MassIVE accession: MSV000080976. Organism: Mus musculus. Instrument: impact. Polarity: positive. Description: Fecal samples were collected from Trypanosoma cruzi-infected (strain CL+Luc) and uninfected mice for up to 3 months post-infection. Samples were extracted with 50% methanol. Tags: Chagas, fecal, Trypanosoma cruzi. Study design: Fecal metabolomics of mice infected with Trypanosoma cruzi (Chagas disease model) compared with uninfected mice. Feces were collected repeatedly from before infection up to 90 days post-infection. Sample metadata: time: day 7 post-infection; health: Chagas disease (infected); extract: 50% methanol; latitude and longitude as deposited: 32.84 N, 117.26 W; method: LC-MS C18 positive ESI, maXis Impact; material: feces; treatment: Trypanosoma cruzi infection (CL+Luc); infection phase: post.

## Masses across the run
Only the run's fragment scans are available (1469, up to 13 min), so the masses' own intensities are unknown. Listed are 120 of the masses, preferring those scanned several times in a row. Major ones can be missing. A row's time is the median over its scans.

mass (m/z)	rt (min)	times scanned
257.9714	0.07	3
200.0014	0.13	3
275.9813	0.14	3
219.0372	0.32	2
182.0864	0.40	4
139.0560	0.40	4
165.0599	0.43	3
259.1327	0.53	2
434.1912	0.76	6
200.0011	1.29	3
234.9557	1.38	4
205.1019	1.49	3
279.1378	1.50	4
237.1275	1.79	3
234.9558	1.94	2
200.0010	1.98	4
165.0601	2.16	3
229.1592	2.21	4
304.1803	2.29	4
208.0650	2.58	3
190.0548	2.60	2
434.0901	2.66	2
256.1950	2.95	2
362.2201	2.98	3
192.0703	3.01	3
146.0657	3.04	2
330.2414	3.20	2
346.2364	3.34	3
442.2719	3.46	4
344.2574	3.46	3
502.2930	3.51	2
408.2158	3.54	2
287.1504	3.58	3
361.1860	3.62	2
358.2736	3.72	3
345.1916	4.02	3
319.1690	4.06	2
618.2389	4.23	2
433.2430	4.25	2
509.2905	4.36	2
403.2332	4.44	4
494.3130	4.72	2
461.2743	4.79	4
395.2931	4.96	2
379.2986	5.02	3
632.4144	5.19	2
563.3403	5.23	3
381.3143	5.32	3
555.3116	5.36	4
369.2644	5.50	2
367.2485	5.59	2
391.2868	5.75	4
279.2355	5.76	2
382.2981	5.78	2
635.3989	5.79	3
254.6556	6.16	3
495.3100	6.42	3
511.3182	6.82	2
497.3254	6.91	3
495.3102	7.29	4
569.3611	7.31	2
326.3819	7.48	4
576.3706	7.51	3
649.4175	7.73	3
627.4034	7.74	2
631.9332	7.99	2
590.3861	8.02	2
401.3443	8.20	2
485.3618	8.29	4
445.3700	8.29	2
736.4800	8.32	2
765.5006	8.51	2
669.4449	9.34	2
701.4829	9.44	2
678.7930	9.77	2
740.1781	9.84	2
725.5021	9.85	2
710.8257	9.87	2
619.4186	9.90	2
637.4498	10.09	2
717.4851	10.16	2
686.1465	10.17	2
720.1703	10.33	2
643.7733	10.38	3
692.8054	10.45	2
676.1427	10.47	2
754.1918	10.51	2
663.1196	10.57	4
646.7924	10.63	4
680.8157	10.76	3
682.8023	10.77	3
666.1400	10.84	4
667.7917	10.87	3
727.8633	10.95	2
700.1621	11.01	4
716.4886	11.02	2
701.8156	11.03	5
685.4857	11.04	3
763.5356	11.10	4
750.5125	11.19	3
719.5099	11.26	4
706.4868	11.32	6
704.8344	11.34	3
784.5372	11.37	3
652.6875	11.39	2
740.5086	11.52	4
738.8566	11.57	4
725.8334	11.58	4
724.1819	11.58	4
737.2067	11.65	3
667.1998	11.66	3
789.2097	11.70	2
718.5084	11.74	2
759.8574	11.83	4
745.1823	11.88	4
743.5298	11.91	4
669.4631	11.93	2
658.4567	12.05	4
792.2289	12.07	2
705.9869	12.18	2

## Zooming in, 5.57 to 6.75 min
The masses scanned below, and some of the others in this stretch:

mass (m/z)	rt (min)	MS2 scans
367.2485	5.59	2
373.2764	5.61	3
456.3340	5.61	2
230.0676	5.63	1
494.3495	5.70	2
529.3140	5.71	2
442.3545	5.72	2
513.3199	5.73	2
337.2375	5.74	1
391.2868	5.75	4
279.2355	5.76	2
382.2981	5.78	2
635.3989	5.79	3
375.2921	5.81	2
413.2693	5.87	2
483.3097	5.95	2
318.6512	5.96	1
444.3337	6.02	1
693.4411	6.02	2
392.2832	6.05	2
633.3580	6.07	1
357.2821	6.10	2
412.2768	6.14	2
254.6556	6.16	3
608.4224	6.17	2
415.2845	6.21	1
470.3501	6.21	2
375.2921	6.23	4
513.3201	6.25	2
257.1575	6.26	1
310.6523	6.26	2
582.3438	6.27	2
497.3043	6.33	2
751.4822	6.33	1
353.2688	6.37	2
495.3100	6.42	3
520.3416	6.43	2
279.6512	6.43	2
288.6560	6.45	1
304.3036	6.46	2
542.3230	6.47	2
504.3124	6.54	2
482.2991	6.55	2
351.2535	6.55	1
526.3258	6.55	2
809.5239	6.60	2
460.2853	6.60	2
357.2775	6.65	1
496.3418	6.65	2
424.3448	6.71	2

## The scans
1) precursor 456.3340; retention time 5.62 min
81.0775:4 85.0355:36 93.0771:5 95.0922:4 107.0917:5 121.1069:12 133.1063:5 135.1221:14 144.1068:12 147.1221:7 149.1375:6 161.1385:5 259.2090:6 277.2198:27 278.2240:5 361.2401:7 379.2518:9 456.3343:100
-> Best ion formula, uncertain: C25H46NO6+.

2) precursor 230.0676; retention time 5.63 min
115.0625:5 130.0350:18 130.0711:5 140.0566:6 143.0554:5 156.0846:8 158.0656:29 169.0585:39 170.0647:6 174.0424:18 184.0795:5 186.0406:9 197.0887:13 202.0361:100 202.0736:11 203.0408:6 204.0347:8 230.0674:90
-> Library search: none. Formula candidates: C9H12NO6+ 0.57. Top candidate: [M+H]+ of C9H11NO6. Under C9H12NO6+: peaks explained: 202.0736 C8H12NO5+, 202.0361 C7H8NO6+, 186.0406 C7H8NO5+, 174.0424 C6H8NO5+. Losses from the precursor: CO to 202.0736, C2H4 to 202.0361.

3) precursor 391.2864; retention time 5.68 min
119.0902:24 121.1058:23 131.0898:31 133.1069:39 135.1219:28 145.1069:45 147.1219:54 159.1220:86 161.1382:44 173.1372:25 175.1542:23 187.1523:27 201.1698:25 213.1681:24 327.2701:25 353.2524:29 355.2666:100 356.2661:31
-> Composition C24H39O4+; not identified further. This scan alone may not settle the call. Much of the strong signal is not assigned to this ion.

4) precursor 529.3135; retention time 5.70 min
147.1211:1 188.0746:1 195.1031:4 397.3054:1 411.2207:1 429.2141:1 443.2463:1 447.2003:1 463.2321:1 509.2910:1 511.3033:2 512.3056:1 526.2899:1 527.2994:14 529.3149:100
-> Best ion formula, uncertain: C29H46NaO7+. This scan alone may not settle the call.

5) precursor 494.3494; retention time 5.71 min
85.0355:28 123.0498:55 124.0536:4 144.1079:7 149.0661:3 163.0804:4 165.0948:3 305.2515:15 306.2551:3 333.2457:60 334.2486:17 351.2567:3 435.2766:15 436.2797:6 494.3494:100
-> Best ion formula, uncertain: C28H48NO6+. This scan alone may not settle the call.

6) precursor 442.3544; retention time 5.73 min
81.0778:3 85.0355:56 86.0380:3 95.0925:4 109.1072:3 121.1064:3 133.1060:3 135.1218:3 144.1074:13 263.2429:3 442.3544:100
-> Best ion formula, uncertain: C25H48NO5+.

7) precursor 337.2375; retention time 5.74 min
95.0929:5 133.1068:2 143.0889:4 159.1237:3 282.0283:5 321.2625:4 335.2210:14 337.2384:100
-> Best ion formula, uncertain: C20H33O4+. This scan alone may not settle the call.

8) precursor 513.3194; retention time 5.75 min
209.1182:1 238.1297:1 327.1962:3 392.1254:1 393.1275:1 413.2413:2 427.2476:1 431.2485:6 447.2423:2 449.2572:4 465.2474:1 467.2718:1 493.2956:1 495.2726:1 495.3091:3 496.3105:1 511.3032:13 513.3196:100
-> Best ion formula, uncertain: C29H46NaO6+. This scan alone may not settle the call.

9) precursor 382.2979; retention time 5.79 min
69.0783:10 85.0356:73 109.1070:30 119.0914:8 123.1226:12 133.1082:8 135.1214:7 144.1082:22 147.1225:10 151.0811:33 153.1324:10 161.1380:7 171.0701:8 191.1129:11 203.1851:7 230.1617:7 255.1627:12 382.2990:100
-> Best ion formula, uncertain: C22H40NO4+. This scan alone may not settle the call.

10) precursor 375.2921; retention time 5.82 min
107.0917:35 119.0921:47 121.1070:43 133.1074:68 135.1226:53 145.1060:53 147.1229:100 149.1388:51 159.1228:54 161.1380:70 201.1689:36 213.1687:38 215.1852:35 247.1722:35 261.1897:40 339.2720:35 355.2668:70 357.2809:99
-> Composition C24H39O3+; not identified further. Much of the strong signal is not assigned to this ion.

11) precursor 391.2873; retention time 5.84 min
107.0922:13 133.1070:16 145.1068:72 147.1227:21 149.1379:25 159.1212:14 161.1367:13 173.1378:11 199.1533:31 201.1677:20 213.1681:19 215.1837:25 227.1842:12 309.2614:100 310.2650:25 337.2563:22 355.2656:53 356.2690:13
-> Composition C24H39O4+; not identified further. This scan alone may not settle the call. Much of the strong signal is not assigned to this ion.

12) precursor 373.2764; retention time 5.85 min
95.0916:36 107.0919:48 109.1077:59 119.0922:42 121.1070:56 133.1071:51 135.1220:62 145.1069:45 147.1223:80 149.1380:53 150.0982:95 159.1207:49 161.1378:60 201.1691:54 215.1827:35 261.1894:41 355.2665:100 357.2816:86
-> Composition C24H37O3+; not identified further. Much of the strong signal is not assigned to this ion.

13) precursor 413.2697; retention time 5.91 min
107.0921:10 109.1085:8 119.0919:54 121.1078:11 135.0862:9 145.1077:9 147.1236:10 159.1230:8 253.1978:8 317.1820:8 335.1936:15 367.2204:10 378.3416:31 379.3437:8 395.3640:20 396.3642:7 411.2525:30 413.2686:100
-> Best ion formula, uncertain: C24H38NaO4+. This scan alone may not settle the call. Much of the strong signal is not assigned to this ion.

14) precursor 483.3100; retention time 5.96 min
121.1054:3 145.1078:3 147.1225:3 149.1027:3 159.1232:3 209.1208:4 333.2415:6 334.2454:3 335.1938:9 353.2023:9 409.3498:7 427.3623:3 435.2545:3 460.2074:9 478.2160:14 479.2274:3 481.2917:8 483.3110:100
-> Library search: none. No formula scored well. By mass alone: 145.1078 C5H13N4O+.

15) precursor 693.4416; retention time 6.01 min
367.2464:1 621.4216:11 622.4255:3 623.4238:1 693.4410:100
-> Ion C33H66NaO13+, likely [M+Na]+ of C33H66O13; structure open. This ion alone may not settle the call.

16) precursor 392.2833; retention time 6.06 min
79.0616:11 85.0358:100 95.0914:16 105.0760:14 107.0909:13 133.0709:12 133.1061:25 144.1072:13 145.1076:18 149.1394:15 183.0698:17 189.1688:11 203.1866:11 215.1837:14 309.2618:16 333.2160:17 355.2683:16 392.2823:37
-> Best ion formula, uncertain: C23H38NO4+. This scan alone may not settle the call.

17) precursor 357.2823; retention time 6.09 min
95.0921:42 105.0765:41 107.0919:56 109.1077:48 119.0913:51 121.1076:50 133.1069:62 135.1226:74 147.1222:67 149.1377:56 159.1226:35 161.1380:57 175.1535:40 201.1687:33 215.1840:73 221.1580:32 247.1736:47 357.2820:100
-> Best ion formula, uncertain: C24H37O2+. This scan alone may not settle the call. Much of the strong signal is not assigned to this ion.

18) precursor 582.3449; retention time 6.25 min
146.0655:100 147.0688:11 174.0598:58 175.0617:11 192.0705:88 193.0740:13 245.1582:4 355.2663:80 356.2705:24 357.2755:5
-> Composition C34H48NO7+; not identified further. This scan alone may not settle the call.

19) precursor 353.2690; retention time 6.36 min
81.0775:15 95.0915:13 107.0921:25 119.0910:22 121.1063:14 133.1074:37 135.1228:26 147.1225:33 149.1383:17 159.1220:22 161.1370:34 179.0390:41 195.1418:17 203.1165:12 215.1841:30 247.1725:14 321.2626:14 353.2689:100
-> Best ion formula, uncertain: C21H37O4+. This scan alone may not settle the call. Much of the strong signal is not assigned to this ion.

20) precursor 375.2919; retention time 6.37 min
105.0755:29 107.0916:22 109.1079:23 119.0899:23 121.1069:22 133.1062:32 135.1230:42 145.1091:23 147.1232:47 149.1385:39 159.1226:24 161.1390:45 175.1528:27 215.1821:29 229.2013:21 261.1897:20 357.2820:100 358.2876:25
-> Composition C24H39O3+; not identified further. Much of the strong signal is not assigned to this ion.

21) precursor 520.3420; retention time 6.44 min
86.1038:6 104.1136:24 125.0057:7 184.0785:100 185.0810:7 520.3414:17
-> Ion C26H51NO7P+, likely [M+H]+ of C26H50NO7P; structure open. Likely class: Glycerophospholipids.
Annotated peaks:
184.0785: C12H10NO+
520.3414: C26H51NO7P+ precursor

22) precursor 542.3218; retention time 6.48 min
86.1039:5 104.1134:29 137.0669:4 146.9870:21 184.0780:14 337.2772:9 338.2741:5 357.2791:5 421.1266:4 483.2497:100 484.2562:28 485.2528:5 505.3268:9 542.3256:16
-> Elutes with scan 21, and together they fit one molecule, C26H50NO7P, as [M+H]+ there and [M+Na]+ here. The ion is then C26H50NNaO7P+.
Annotated peaks:
184.0780: C12H10NO+
337.2772: C21H37O3+
483.2497: C23H41NaO7P+

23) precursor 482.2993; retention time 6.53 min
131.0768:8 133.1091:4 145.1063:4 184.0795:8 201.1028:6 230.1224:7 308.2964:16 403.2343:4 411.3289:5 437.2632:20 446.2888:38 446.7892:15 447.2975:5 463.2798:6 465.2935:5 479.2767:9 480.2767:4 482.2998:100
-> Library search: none. Formula candidates: C26H44NO5S+ 0.09.

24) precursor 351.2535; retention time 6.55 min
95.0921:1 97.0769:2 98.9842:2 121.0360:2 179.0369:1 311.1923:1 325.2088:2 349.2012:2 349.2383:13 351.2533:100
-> Best ion formula, uncertain: C19H36NaO4+. This ion alone may not settle the call.

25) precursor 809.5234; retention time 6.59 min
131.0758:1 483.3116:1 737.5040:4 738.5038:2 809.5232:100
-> Best ion formula, uncertain: C39H78NaO15+. This ion alone may not settle the call.

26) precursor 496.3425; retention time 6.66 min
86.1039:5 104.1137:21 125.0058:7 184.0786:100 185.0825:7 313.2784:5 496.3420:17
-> Composition C24H51NO7P+; not identified further. This scan alone may not settle the call. Much of the strong signal is not assigned to this ion.

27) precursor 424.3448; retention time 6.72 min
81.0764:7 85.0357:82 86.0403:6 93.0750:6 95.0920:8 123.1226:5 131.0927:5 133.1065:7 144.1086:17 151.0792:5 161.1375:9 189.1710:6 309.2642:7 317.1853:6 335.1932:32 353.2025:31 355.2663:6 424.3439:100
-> Best ion formula, uncertain: C25H46NO4+. This scan alone may not settle the call.

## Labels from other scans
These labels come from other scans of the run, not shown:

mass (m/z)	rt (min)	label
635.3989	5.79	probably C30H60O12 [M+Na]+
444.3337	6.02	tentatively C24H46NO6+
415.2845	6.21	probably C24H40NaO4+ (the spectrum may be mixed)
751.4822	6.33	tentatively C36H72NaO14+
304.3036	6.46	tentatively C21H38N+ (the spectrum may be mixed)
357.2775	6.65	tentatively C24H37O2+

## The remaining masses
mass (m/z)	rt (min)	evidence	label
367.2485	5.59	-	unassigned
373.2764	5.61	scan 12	probably C24H37O3+ (the spectrum may be mixed)
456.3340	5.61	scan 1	tentatively C25H46NO6+
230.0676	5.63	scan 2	unassigned
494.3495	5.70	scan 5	tentatively C28H48NO6+
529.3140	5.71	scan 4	tentatively C29H46NaO7+
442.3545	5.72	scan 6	tentatively C25H48NO5+
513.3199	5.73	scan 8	tentatively C29H46NaO6+
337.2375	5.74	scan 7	tentatively C20H33O4+
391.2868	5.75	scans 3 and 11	probably C24H39O4+ (the spectrum may be mixed)
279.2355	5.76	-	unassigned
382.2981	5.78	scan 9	tentatively C22H40NO4+
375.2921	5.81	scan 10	probably C24H39O3+ (the spectrum may be mixed)
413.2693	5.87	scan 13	tentatively C24H38NaO4+ (the spectrum may be mixed)
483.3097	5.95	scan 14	unassigned
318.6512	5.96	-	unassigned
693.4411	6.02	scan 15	probably C33H66O13 [M+Na]+
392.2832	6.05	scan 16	tentatively C23H38NO4+
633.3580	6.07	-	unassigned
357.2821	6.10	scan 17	tentatively C24H37O2+ (the spectrum may be mixed)
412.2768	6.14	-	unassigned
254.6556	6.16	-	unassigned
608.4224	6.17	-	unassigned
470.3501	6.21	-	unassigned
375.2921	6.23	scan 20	probably C24H39O3+ (the spectrum may be mixed)
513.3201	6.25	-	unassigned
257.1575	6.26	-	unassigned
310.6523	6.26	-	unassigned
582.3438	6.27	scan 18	probably C34H48NO7+
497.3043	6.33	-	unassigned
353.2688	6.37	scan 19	tentatively C21H37O4+ (the spectrum may be mixed)
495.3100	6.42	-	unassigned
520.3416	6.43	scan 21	probably C26H50NO7P [M+H]+
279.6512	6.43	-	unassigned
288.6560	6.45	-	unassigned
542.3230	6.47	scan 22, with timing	probably [M+Na]+ of the molecule that gives 520.3416 (C26H50NO7P)
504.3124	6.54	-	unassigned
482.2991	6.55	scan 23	unassigned
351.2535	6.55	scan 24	tentatively C19H36NaO4+
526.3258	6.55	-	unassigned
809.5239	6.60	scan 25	tentatively C39H78NaO15+
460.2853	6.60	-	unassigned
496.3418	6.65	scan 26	probably C24H51NO7P+ (the spectrum may be mixed)
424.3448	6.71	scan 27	tentatively C25H46NO4+

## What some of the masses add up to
- At 6.43 min, 2 masses probably come from one molecule, C26H50NO7P: 520.3416 [M+H]+ and 542.3230 [M+Na]+.